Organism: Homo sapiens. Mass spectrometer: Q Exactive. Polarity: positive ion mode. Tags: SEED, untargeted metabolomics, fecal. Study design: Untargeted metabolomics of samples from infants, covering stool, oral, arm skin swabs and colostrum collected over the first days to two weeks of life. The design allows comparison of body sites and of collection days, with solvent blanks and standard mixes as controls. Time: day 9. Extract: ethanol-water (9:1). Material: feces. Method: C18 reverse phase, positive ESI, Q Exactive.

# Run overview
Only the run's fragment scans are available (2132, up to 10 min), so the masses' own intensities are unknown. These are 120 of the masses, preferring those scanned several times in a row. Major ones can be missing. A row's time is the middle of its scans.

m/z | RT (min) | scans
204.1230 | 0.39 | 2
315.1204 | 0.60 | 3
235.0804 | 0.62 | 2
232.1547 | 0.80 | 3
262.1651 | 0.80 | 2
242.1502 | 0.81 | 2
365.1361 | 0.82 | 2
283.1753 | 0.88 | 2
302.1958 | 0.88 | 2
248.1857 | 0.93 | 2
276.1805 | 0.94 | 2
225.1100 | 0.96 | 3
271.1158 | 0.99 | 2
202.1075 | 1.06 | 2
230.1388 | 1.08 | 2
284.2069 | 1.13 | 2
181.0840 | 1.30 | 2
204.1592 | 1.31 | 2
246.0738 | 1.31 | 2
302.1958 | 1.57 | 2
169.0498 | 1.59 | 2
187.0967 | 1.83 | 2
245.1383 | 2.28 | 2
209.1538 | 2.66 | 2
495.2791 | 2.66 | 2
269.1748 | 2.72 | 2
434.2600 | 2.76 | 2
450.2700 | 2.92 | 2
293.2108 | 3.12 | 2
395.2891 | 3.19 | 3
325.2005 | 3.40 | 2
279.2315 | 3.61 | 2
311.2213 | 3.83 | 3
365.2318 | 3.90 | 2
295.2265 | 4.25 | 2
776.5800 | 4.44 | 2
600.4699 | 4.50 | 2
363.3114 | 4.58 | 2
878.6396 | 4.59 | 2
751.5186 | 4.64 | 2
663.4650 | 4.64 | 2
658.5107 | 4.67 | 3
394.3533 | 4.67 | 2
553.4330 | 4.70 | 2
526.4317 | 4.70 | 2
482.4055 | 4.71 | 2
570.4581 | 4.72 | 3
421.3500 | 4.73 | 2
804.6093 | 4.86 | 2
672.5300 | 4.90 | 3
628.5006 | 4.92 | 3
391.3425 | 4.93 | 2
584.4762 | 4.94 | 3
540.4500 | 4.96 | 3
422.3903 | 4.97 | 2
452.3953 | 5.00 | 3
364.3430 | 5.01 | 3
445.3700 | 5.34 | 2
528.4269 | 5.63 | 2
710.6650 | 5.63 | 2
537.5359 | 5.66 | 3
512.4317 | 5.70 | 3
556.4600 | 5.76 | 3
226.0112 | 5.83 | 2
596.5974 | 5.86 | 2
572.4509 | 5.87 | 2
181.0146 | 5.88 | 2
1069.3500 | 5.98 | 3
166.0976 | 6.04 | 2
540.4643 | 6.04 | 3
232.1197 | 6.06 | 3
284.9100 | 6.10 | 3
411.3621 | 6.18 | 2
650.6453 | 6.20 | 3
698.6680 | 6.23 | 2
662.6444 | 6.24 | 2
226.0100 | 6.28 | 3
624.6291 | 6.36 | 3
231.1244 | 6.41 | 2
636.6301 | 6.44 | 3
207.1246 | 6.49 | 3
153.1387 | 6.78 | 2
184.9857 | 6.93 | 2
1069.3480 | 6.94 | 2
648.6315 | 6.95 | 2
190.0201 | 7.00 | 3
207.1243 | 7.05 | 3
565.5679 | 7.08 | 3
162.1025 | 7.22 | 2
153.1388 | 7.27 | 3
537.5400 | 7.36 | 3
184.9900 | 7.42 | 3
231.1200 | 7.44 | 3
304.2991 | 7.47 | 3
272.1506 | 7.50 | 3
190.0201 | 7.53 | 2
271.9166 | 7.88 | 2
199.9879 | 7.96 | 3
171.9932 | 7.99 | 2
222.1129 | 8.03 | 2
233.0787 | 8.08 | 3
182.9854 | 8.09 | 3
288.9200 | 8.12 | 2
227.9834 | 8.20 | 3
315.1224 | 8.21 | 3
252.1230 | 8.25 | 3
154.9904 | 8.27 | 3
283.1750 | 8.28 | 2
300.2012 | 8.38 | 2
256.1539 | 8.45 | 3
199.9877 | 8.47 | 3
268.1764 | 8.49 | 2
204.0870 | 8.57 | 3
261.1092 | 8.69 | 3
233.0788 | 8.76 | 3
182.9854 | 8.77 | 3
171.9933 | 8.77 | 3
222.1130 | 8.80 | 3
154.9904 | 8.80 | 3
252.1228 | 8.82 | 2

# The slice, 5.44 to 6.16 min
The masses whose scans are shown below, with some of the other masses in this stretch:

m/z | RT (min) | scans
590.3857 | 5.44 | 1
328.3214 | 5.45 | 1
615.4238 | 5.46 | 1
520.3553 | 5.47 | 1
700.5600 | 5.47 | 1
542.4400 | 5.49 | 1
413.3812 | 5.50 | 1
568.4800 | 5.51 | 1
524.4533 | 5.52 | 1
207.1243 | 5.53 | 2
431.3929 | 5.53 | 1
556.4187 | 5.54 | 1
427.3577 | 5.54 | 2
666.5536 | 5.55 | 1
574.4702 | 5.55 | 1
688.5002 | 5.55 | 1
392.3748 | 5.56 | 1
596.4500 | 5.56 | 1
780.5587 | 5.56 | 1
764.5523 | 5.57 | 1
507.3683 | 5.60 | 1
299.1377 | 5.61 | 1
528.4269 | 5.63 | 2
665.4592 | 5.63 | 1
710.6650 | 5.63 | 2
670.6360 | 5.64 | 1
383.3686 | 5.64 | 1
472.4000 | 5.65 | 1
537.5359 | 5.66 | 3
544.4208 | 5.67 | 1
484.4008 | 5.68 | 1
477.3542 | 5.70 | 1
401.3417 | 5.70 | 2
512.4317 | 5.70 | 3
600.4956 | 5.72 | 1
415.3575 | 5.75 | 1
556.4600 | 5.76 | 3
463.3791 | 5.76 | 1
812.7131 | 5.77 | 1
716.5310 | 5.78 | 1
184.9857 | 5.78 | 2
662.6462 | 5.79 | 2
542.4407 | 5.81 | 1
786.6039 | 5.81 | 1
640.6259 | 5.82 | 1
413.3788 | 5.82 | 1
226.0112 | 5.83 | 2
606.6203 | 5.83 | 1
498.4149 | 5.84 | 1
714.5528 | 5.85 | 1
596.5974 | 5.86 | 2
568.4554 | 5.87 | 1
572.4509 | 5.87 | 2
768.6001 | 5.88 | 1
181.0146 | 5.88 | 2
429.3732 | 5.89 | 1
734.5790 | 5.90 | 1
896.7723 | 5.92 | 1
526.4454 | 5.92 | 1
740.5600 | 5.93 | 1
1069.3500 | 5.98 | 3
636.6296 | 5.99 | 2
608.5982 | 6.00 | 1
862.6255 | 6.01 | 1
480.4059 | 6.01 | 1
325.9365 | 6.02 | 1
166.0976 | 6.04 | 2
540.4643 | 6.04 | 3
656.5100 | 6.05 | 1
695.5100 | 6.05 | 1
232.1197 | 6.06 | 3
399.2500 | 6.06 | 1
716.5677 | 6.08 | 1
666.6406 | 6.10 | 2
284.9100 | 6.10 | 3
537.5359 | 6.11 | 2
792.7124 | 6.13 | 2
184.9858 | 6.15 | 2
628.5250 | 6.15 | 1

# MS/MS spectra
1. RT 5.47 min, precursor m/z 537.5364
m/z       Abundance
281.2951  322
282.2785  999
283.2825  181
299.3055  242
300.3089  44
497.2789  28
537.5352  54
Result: Tentatively N-[2-(hexadecanoylamino)ethyl]hexadecanamide, CCCCCCCCCCCCCCCC(=O)NCCNC(=O)CCCCCCCCCCCCCCC or a related isomer (C34H68N2O2, [M+H]+). Class: Fatty Acyls.
Peak assignments: m/z 537.5352 C34H69N2O2+ precursor; m/z 299.3055 C18H39N2O+; m/z 282.2785 C18H36NO+; m/z 281.2951 C18H37N2+

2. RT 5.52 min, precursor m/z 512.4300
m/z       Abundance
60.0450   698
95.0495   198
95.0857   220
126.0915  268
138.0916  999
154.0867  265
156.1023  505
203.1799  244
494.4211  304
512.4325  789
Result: Tentative composition C30H58NO5+. A better scan would help confirm this.
Peak assignments: m/z 512.4325 C30H58NO5+ precursor; m/z 494.4211 C30H56NO4+ (loss of H2O); m/z 203.1799 C15H23+; m/z 156.1023 C8H14NO2+; m/z 154.0867 C8H12NO2+; m/z 95.0857 C7H11+; m/z 95.0495 C6H7O+

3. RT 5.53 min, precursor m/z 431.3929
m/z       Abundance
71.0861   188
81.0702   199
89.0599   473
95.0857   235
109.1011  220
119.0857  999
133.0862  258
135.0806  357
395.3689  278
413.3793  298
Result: Small ions: 119.0857 C9H11+, 109.1011 C8H13+, 95.0857 C7H11+, 89.0599 C4H9O2+, 81.0702 C6H9+, 71.0861 C5H11+. Commonly read as 89.0599 (polyethylene glycol unit), though other structures fit. No confident formula. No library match.

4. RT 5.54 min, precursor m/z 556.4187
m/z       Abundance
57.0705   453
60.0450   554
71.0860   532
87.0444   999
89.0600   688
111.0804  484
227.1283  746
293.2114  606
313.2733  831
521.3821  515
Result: Tentative composition C31H58NO7+. Class: Glycerolipids. A better scan would help confirm this.
Peak assignments: m/z 521.3821 C31H53O6+ (loss of H2O + NH3); m/z 313.2733 C19H37O3+; m/z 293.2114 C18H29O3+; m/z 227.1283 C12H19O4+; m/z 111.0804 C7H11O+; m/z 87.0444 C4H7O2+; m/z 71.0860 C5H11+; m/z 57.0705 C4H9+

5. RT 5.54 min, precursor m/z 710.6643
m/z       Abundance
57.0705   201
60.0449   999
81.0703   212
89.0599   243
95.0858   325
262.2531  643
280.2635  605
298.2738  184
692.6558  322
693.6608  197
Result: Likely formula C44H87NO5 ([M+H]+, ion C44H88NO5+). A better scan would help confirm this.
Peak assignments: m/z 692.6558 C44H86NO4+ (loss of H2O); m/z 298.2738 C18H36NO2+; m/z 280.2635 C18H34NO+; m/z 262.2531 C18H32N+; m/z 95.0858 C7H11+; m/z 81.0703 C6H9+; m/z 60.0449 C2H6NO+; m/z 57.0705 C4H9+

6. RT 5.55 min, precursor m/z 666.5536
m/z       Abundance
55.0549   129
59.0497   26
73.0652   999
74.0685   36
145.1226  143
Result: Formula candidates: C36H76NO9+, score 0.55. Under C36H76NO9+: assigned ions: 145.1226 C8H17O2+, 73.0652 C4H9O+, 55.0549 C4H7+. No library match.

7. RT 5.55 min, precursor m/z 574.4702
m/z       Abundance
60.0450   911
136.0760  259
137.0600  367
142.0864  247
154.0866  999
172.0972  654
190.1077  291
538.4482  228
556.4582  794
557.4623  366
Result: Mass differences fit H2O to 556.4582, 2 H2O to 538.4482. Formula candidates: C32H64NO7+, score 0.88. If right, neutral C32H63NO7, [M+H]+. Under C32H64NO7+: peaks explained: 556.4582 C32H62NO6+, 538.4482 C32H60NO5+, 190.1077 C8H16NO4+, 172.0972 C8H14NO3+, 154.0866 C8H12NO2+, 142.0864 C7H12NO2+, 137.0600 C8H9O2+, 136.0760 C8H10NO+, 60.0450 C2H6NO+. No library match.

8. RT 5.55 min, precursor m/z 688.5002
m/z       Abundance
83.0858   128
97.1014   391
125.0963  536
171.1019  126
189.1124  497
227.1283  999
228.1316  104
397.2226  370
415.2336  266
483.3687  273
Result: Tentative composition C37H70NO10+.
Peak assignments: m/z 483.3687 C28H51O6+; m/z 415.2336 C21H35O8+; m/z 227.1283 C12H19O4+; m/z 189.1124 C9H17O4+; m/z 171.1019 C9H15O3+; m/z 125.0963 C8H13O+; m/z 97.1014 C7H13+; m/z 83.0858 C6H11+

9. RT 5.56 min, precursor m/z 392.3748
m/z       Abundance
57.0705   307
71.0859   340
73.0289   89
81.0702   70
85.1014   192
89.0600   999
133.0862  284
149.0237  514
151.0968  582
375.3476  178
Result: Tentatively 2-[2-(2-hexadecoxyethoxy)ethoxy]ethanol, CCCCCCCCCCCCCCCCOCCOCCOCCO or a related isomer (C22H46O4, [M+NH4]+).
Peak assignments: m/z 375.3476 C22H47O4+ (loss of NH3); m/z 151.0968 C6H15O4+; m/z 85.1014 C6H13+; m/z 81.0702 C6H9+; m/z 73.0289 C3H5O2+; m/z 71.0859 C5H11+; m/z 57.0705 C4H9+

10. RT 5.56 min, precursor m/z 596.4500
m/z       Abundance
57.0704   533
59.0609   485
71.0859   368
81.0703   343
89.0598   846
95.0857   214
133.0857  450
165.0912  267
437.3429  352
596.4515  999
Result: Small ions: 95.0857 C7H11+, 89.0598 C4H9O2+, 81.0703 C6H9+, 71.0859 C5H11+, 59.0609 C2H7N2+, 57.0704 C4H9+. Commonly read as 89.0598 (polyethylene glycol unit), though other structures fit. No confident formula. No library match.

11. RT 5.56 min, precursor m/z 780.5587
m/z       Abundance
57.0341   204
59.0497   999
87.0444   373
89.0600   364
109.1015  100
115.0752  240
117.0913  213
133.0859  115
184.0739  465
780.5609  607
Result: Small ions: 109.1015 C8H13+, 89.0600 C4H9O2+, 87.0444 C4H7O2+, 59.0497 C3H7O+, 57.0341 C3H5O+. Commonly read as 89.0600 (polyethylene glycol unit), though other structures fit. No confident formula. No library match.

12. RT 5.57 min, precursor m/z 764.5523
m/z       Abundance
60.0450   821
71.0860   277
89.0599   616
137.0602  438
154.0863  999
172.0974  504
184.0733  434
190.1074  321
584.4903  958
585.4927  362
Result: Mass differences fit C6H12O6 to 584.4903. Small ions: 89.0599 C4H9O2+, 71.0860 C5H11+, 60.0450 C2H6NO+. Commonly read as 89.0599 (polyethylene glycol unit), though other structures fit. No confident formula. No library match.

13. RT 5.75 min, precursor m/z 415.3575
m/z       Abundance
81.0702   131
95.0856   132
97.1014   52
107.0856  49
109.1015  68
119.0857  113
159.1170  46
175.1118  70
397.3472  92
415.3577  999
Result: Likely formula C28H46O2 ([M+H]+, ion C28H47O2+). Class: Steroids and steroid derivatives.
Peak assignments: m/z 415.3577 C28H47O2+ precursor; m/z 397.3472 C28H45O+ (loss of H2O); m/z 175.1118 C12H15O+; m/z 159.1170 C12H15+; m/z 119.0857 C9H11+; m/z 109.1015 C8H13+; m/z 107.0856 C8H11+; m/z 97.1014 C7H13+; m/z 95.0856 C7H11+; m/z 81.0702 C6H9+
Chance of each structure for C28H46O2 [M+H]+: 7-Ketocampesterol, CC(C)C(C)CCC(C)C1CCC2C3C(=O)C=C4CC(O)CCC4(C)C3CCC12C: 0.12; CC(C)C(C)CCC(C)C1CCC2C3C(C=O)=C4CC(O)CCC4(C)C3CCC12C: 0.10; 5a-Campestan-3,6-dion, CC(C)C(C)CCC(C)C1CCC2C3CC(=O)C4CC(=O)CCC4(C)C3CCC12C: 0.04; CCC(CCCC1CCC2C3C(=O)C=C4CC(O)CCC4(C)C3CCC12C)C(C)C: 0.04; CC(CCCC(C)(C)C)C1CCC2C3C(=O)C=C4CC(O)CCC4(C)C3CCC12C: 0.03; other: 0.67

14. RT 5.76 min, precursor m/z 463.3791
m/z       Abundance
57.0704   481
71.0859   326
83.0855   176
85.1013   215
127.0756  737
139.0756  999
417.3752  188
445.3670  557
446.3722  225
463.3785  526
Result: Composition C29H51O4+; not identified further.
Peak assignments: m/z 463.3785 C29H51O4+ precursor; m/z 445.3670 C29H49O3+ (loss of H2O); m/z 417.3752 C28H49O2+ (loss of CH2O2); m/z 139.0756 C8H11O2+; m/z 127.0756 C7H11O2+; m/z 85.1013 C6H13+; m/z 83.0855 C6H11+; m/z 71.0859 C5H11+; m/z 57.0704 C4H9+

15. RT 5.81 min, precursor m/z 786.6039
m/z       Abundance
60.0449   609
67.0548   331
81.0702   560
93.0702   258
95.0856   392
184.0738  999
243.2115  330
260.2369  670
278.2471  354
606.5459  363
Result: PC 36:2, C44H84NO8P, [M+H]+; phosphatidylcholine by its class-specific fragments.
Peak assignments: m/z 606.5459 C38H72NO4+ (loss of C6H13O4P); m/z 278.2471 C18H32NO+; m/z 260.2369 C18H30N+; m/z 243.2115 C18H27+; m/z 184.0738 C5H15NO4P+; m/z 95.0856 C7H11+; m/z 93.0702 C7H9+; m/z 81.0702 C6H9+; m/z 67.0548 C5H7+; m/z 60.0449 C2H6NO+

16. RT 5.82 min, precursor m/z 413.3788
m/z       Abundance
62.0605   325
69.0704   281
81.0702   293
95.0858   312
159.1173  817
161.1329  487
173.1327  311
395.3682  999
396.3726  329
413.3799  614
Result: Composition C29H49O+; not identified further. Class: Steroids and steroid derivatives.
Peak assignments: m/z 413.3799 C29H49O+ precursor; m/z 395.3682 C29H47+ (loss of H2O); m/z 173.1327 C13H17+; m/z 161.1329 C12H17+; m/z 159.1173 C12H15+; m/z 95.0858 C7H11+; m/z 81.0702 C6H9+; m/z 69.0704 C5H9+

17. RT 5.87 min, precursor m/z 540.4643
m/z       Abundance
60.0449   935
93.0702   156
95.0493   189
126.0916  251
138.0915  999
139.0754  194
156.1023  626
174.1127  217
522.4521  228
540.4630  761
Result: Tentative composition C32H62NO5+. Another ion of the same compound would help confirm this.
Peak assignments: m/z 540.4630 C32H62NO5+ precursor; m/z 522.4521 C32H60NO4+ (loss of H2O); m/z 174.1127 C8H16NO3+; m/z 156.1023 C8H14NO2+; m/z 139.0754 C8H11O2+; m/z 95.0493 C6H7O+; m/z 93.0702 C7H9+

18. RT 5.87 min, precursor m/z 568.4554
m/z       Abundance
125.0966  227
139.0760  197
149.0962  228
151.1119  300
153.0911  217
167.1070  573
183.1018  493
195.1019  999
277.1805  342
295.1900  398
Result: Likely formula C33H58O6 ([M+NH4]+, ion C33H62NO6+).
Peak assignments: m/z 295.1900 C17H27O4+; m/z 277.1805 C17H25O3+; m/z 195.1019 C11H15O3+; m/z 183.1018 C10H15O3+; m/z 167.1070 C10H15O2+; m/z 153.0911 C9H13O2+; m/z 151.1119 C10H15O+; m/z 149.0962 C10H13O+; m/z 139.0760 C8H11O2+; m/z 125.0966 C8H13O+

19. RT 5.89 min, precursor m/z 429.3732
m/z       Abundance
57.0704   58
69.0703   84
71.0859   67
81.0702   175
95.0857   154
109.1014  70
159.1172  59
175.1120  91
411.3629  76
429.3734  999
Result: Level 3: related to the [M+H-H2O]+ ion of cholestan-6-oxo-3,5-diol (LMST01010126), CC(C)CCCC(C)C1CCC2C3CC(=O)C4(O)CC(O)CCC4(C)C3CCC12C, with +C2H4 (+28.0313 Da). That gives C29H49O2+. The scaffold is a hypothesis.
Peak assignments: m/z 429.3734 C29H49O2+ precursor; m/z 411.3629 C29H47O+ (loss of H2O); m/z 175.1120 C12H15O+; m/z 159.1172 C12H15+; m/z 109.1014 C8H13+; m/z 95.0857 C7H11+; m/z 81.0702 C6H9+; m/z 71.0859 C5H11+; m/z 69.0703 C5H9+; m/z 57.0704 C4H9+

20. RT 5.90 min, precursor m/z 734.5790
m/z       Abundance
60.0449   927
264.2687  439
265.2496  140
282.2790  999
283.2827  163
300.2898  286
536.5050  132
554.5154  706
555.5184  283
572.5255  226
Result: Likely formula C40H79NO10 ([M+H]+, ion C40H80NO10+).
Peak assignments: m/z 572.5255 C34H70NO5+ (loss of C6H10O5); m/z 554.5154 C34H68NO4+ (loss of C6H12O6); m/z 536.5050 C34H66NO3+ (loss of C6H14O7); m/z 300.2898 C18H38NO2+; m/z 282.2790 C18H36NO+; m/z 264.2687 C18H34N+; m/z 60.0449 C2H6NO+

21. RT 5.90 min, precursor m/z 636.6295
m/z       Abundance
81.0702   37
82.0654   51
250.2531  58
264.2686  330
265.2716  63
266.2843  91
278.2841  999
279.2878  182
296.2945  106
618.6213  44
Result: [M+H]+ of Cer 41:1;O2, C41H81NO3 (rule-based lipid annotation).
Peak assignments: m/z 618.6213 C41H80NO2+ (loss of H2O); m/z 296.2945 C19H38NO+; m/z 278.2841 C19H36N+; m/z 266.2843 C18H36N+; m/z 264.2686 C18H34N+; m/z 250.2531 C17H32N+; m/z 82.0654 C5H8N+

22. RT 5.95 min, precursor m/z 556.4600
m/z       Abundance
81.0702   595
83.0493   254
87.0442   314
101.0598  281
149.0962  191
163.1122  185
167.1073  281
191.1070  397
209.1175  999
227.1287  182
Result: Likely formula C32H58O6 ([M+NH4]+, ion C32H62NO6+).
Peak assignments: m/z 227.1287 C12H19O4+; m/z 209.1175 C12H17O3+; m/z 191.1070 C12H15O2+; m/z 167.1073 C10H15O2+; m/z 163.1122 C11H15O+; m/z 149.0962 C10H13O+; m/z 101.0598 C5H9O2+; m/z 87.0442 C4H7O2+; m/z 83.0493 C5H7O+; m/z 81.0702 C6H9+

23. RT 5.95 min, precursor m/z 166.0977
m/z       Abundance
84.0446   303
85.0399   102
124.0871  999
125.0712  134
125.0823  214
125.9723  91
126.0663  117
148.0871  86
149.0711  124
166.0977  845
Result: Likely formula C8H11N3O ([M+H]+, ion C8H12N3O+).
Peak assignments: m/z 166.0977 C8H12N3O+ precursor; m/z 149.0711 C8H9N2O+ (loss of NH3); m/z 148.0871 C8H10N3+ (loss of H2O); m/z 126.0663 C5H8N3O+ (loss of C3H4); m/z 125.0712 C6H9N2O+ (loss of C2H3N); m/z 124.0871 C6H10N3+ (loss of C2H2O); m/z 85.0399 C3H5N2O+ (loss of C5H7N); m/z 84.0446 C4H6NO+ (loss of C4H6N2)
Chance of each structure for C8H11N3O [M+H]+: N-(2,5-dimethylpyrimidin-4-yl)acetamide, CC(=O)Nc1nc(C)ncc1C (in silico): 0.09; CC(=O)Nc1cnc(C)nc1C (in silico): 0.04; CC(=O)Nc1nc(C)cnc1C (in silico): 0.04; other: 0.83

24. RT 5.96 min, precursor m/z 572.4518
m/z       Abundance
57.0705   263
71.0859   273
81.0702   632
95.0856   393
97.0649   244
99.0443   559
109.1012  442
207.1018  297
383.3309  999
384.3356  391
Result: Tentative composition C32H62NO7+.
Peak assignments: m/z 207.1018 C12H15O3+; m/z 109.1012 C8H13+; m/z 99.0443 C5H7O2+; m/z 97.0649 C6H9O+; m/z 95.0856 C7H11+; m/z 81.0702 C6H9+; m/z 71.0859 C5H11+; m/z 57.0705 C4H9+

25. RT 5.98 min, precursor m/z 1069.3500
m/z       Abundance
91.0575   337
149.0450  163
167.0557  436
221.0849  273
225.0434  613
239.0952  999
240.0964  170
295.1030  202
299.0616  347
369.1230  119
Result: Likely siloxane background ion.

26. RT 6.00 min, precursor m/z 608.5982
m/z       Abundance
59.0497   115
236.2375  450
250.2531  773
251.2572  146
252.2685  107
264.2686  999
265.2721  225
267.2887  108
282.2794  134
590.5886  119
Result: Lipid: Cer 39:1;O2 (C39H77NO3, [M+H]+).
Peak assignments: m/z 590.5886 C39H76NO2+ (loss of H2O); m/z 282.2794 C18H36NO+; m/z 264.2686 C18H34N+; m/z 252.2685 C17H34N+; m/z 250.2531 C17H32N+; m/z 236.2375 C16H30N+; m/z 59.0497 C3H7O+

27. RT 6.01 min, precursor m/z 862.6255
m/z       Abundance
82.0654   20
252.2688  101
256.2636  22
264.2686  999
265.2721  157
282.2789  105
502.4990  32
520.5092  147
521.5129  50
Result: Hex2Cer 18:1;O2/16:0, C46H87NO13, [M+H]+ (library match).
Peak assignments: m/z 520.5092 C34H66NO2+; m/z 502.4990 C34H64NO+; m/z 282.2789 C18H36NO+; m/z 264.2686 C18H34N+; m/z 256.2636 C16H34NO+; m/z 252.2688 C17H34N+; m/z 82.0654 C5H8N+

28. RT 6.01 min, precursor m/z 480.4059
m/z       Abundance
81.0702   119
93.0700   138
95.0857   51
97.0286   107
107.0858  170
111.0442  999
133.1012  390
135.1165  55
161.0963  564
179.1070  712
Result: Likely formula C29H50O4 ([M+NH4]+, ion C29H54NO4+).
Peak assignments: m/z 179.1070 C11H15O2+; m/z 161.0963 C11H13O+; m/z 135.1165 C10H15+; m/z 133.1012 C10H13+; m/z 111.0442 C6H7O2+; m/z 107.0858 C8H11+; m/z 97.0286 C5H5O2+; m/z 95.0857 C7H11+; m/z 93.0700 C7H9+; m/z 81.0702 C6H9+

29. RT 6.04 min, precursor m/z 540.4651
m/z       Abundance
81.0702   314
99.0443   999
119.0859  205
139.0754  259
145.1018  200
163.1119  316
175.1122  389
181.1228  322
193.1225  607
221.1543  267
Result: Small ions: 145.1018 C11H13+, 119.0859 C9H11+, 81.0702 C6H9+. Formula candidates: C32H62NO5+, score 0.48. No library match.

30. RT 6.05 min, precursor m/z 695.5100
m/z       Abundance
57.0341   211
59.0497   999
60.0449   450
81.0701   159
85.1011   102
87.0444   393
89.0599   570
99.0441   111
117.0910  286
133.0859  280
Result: Small ions: 89.0599 C4H9O2+, 87.0444 C4H7O2+, 85.1011 C6H13+, 81.0701 C6H9+, 60.0449 C2H6NO+, 59.0497 C3H7O+, 57.0341 C3H5O+. Commonly read as 89.0599 (polyethylene glycol unit), though other structures fit. No confident formula. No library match.

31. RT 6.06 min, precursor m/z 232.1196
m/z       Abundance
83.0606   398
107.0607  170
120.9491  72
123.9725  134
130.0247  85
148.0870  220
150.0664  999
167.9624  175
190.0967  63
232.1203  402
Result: Likely formula C11H13N5O ([M+H]+, ion C11H14N5O+).
Peak assignments: m/z 232.1203 C11H14N5O+ precursor; m/z 190.0967 C10H12N3O+ (loss of CH2N2); m/z 150.0664 C7H8N3O+ (loss of C4H6N2); m/z 148.0870 C8H10N3+ (loss of C3H4N2O); m/z 107.0607 C6H7N2+ (loss of C5H7N3O); m/z 83.0606 C4H7N2+ (loss of C7H7N3O)

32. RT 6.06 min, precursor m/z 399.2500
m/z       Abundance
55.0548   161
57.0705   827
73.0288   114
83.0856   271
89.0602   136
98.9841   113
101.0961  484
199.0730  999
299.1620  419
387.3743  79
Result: Best structure, with high confidence: Tri(butoxyethyl)phosphate, CCCCOCCOP(=O)(OCCOCCCC)OCCOCCCC (C18H39O7P, [M+H]+). Class: Organic phosphoric acids and derivatives.
Peak assignments: m/z 299.1620 C12H28O6P+ (loss of C6H12O); m/z 199.0730 C6H16O5P+; m/z 101.0961 C6H13O+; m/z 98.9841 H4O4P+; m/z 89.0602 C4H9O2+; m/z 83.0856 C6H11+; m/z 73.0288 C3H5O2+; m/z 57.0705 C4H9+; m/z 55.0548 C4H7+
Chance of each structure for C18H39O7P [M+H]+: Tri(butoxyethyl)phosphate, CCCCOCCOP(=O)(OCCOCCCC)OCCOCCCC: 0.95; other: 0.05

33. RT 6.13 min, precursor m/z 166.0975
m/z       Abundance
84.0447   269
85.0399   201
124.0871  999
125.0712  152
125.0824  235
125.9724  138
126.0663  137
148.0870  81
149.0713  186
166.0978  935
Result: Composition C8H12N3O+; not identified further.
Peak assignments: m/z 166.0978 C8H12N3O+ precursor; m/z 149.0713 C8H9N2O+ (loss of NH3); m/z 148.0870 C8H10N3+ (loss of H2O); m/z 126.0663 C5H8N3O+ (loss of C3H4); m/z 125.0712 C6H9N2O+ (loss of C2H3N); m/z 124.0871 C6H10N3+ (loss of C2H2O); m/z 85.0399 C3H5N2O+ (loss of C5H7N); m/z 84.0447 C4H6NO+ (loss of C4H6N2)

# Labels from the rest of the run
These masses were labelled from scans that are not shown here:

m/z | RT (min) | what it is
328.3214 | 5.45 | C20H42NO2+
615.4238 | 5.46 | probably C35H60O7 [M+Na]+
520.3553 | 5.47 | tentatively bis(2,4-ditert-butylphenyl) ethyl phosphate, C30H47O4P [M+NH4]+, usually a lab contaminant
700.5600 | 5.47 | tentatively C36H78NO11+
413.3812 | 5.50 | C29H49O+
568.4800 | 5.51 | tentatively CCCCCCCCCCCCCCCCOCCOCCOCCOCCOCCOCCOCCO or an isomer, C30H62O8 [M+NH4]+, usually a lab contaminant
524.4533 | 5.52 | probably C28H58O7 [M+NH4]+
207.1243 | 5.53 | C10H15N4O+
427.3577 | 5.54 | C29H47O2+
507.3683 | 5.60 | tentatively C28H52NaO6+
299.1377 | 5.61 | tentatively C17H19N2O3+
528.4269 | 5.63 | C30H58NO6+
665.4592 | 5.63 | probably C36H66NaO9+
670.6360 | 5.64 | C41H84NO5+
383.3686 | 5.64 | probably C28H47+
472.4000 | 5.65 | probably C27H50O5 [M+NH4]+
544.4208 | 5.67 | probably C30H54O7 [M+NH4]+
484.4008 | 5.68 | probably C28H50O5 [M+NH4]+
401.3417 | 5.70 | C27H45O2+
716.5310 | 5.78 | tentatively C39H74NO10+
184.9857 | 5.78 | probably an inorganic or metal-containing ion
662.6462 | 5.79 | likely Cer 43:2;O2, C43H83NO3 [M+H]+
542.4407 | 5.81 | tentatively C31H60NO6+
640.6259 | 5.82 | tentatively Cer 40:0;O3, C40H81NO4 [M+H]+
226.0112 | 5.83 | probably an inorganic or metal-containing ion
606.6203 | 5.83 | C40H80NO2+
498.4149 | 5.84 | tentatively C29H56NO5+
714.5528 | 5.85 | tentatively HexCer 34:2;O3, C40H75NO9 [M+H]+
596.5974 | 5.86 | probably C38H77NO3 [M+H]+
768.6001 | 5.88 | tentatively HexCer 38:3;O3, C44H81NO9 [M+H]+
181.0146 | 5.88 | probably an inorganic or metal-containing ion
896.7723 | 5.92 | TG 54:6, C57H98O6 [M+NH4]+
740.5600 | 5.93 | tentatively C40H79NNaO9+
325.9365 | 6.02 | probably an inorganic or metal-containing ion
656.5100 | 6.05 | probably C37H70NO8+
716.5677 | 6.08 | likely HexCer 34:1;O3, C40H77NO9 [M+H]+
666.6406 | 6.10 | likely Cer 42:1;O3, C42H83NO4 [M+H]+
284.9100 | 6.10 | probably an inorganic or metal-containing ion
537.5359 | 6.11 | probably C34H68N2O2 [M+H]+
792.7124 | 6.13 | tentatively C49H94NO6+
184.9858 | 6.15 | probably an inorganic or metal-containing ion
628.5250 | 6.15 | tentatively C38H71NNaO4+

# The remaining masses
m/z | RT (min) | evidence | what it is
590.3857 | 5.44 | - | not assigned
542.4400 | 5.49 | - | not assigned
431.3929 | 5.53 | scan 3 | not assigned
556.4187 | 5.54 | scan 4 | tentatively C31H58NO7+
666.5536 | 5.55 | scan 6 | not assigned
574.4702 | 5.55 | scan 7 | not assigned
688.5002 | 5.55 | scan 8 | tentatively C37H70NO10+
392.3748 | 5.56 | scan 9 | tentatively 2-[2-(2-hexadecoxyethoxy)ethoxy]ethanol or an isomer, C22H46O4 [M+NH4]+, usually a lab contaminant
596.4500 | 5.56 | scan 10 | not assigned
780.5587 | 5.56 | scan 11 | not assigned
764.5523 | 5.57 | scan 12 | not assigned
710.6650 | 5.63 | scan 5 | probably C44H87NO5 [M+H]+
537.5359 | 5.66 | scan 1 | tentatively N-[2-(hexadecanoylamino)ethyl]hexadecanamide or an isomer, C34H68N2O2 [M+H]+, usually a lab contaminant
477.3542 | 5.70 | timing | probably [M+Na]+ of the molecule that gives 472.4000 (C27H50O5)
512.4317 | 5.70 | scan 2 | tentatively C30H58NO5+
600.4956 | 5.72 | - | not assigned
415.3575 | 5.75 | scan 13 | probably C28H46O2 [M+H]+
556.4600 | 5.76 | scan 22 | probably C32H58O6 [M+NH4]+
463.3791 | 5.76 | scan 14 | C29H51O4+
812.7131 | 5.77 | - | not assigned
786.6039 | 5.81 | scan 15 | PC 36:2, C44H84NO8P [M+H]+
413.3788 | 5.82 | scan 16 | C29H49O+
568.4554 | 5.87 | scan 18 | probably C33H58O6 [M+NH4]+
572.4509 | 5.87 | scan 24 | tentatively C32H62NO7+
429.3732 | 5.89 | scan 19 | C29H49O2+
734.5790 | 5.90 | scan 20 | probably C40H79NO10 [M+H]+
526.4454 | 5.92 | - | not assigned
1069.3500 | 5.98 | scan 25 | probably a siloxane background ion
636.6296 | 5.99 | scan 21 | Cer 41:1;O2, C41H81NO3 [M+H]+
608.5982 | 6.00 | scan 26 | Cer 39:1;O2, C39H77NO3 [M+H]+
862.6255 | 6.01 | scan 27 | putatively Hex2Cer 18:1;O2/16:0, C46H87NO13 [M+H]+
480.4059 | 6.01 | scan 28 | probably C29H50O4 [M+NH4]+
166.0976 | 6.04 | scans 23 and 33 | probably C8H11N3O [M+H]+
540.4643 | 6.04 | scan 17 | tentatively C32H62NO5+
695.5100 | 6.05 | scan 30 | not assigned
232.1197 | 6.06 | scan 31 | probably C11H13N5O [M+H]+
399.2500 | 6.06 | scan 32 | Tri(butoxyethyl)phosphate, C18H39O7P [M+H]+, usually a lab contaminant

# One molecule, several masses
- At 5.65 min, 2 masses probably come from one molecule, C27H50O5: 472.4000 [M+NH4]+ and 477.3542 [M+Na]+.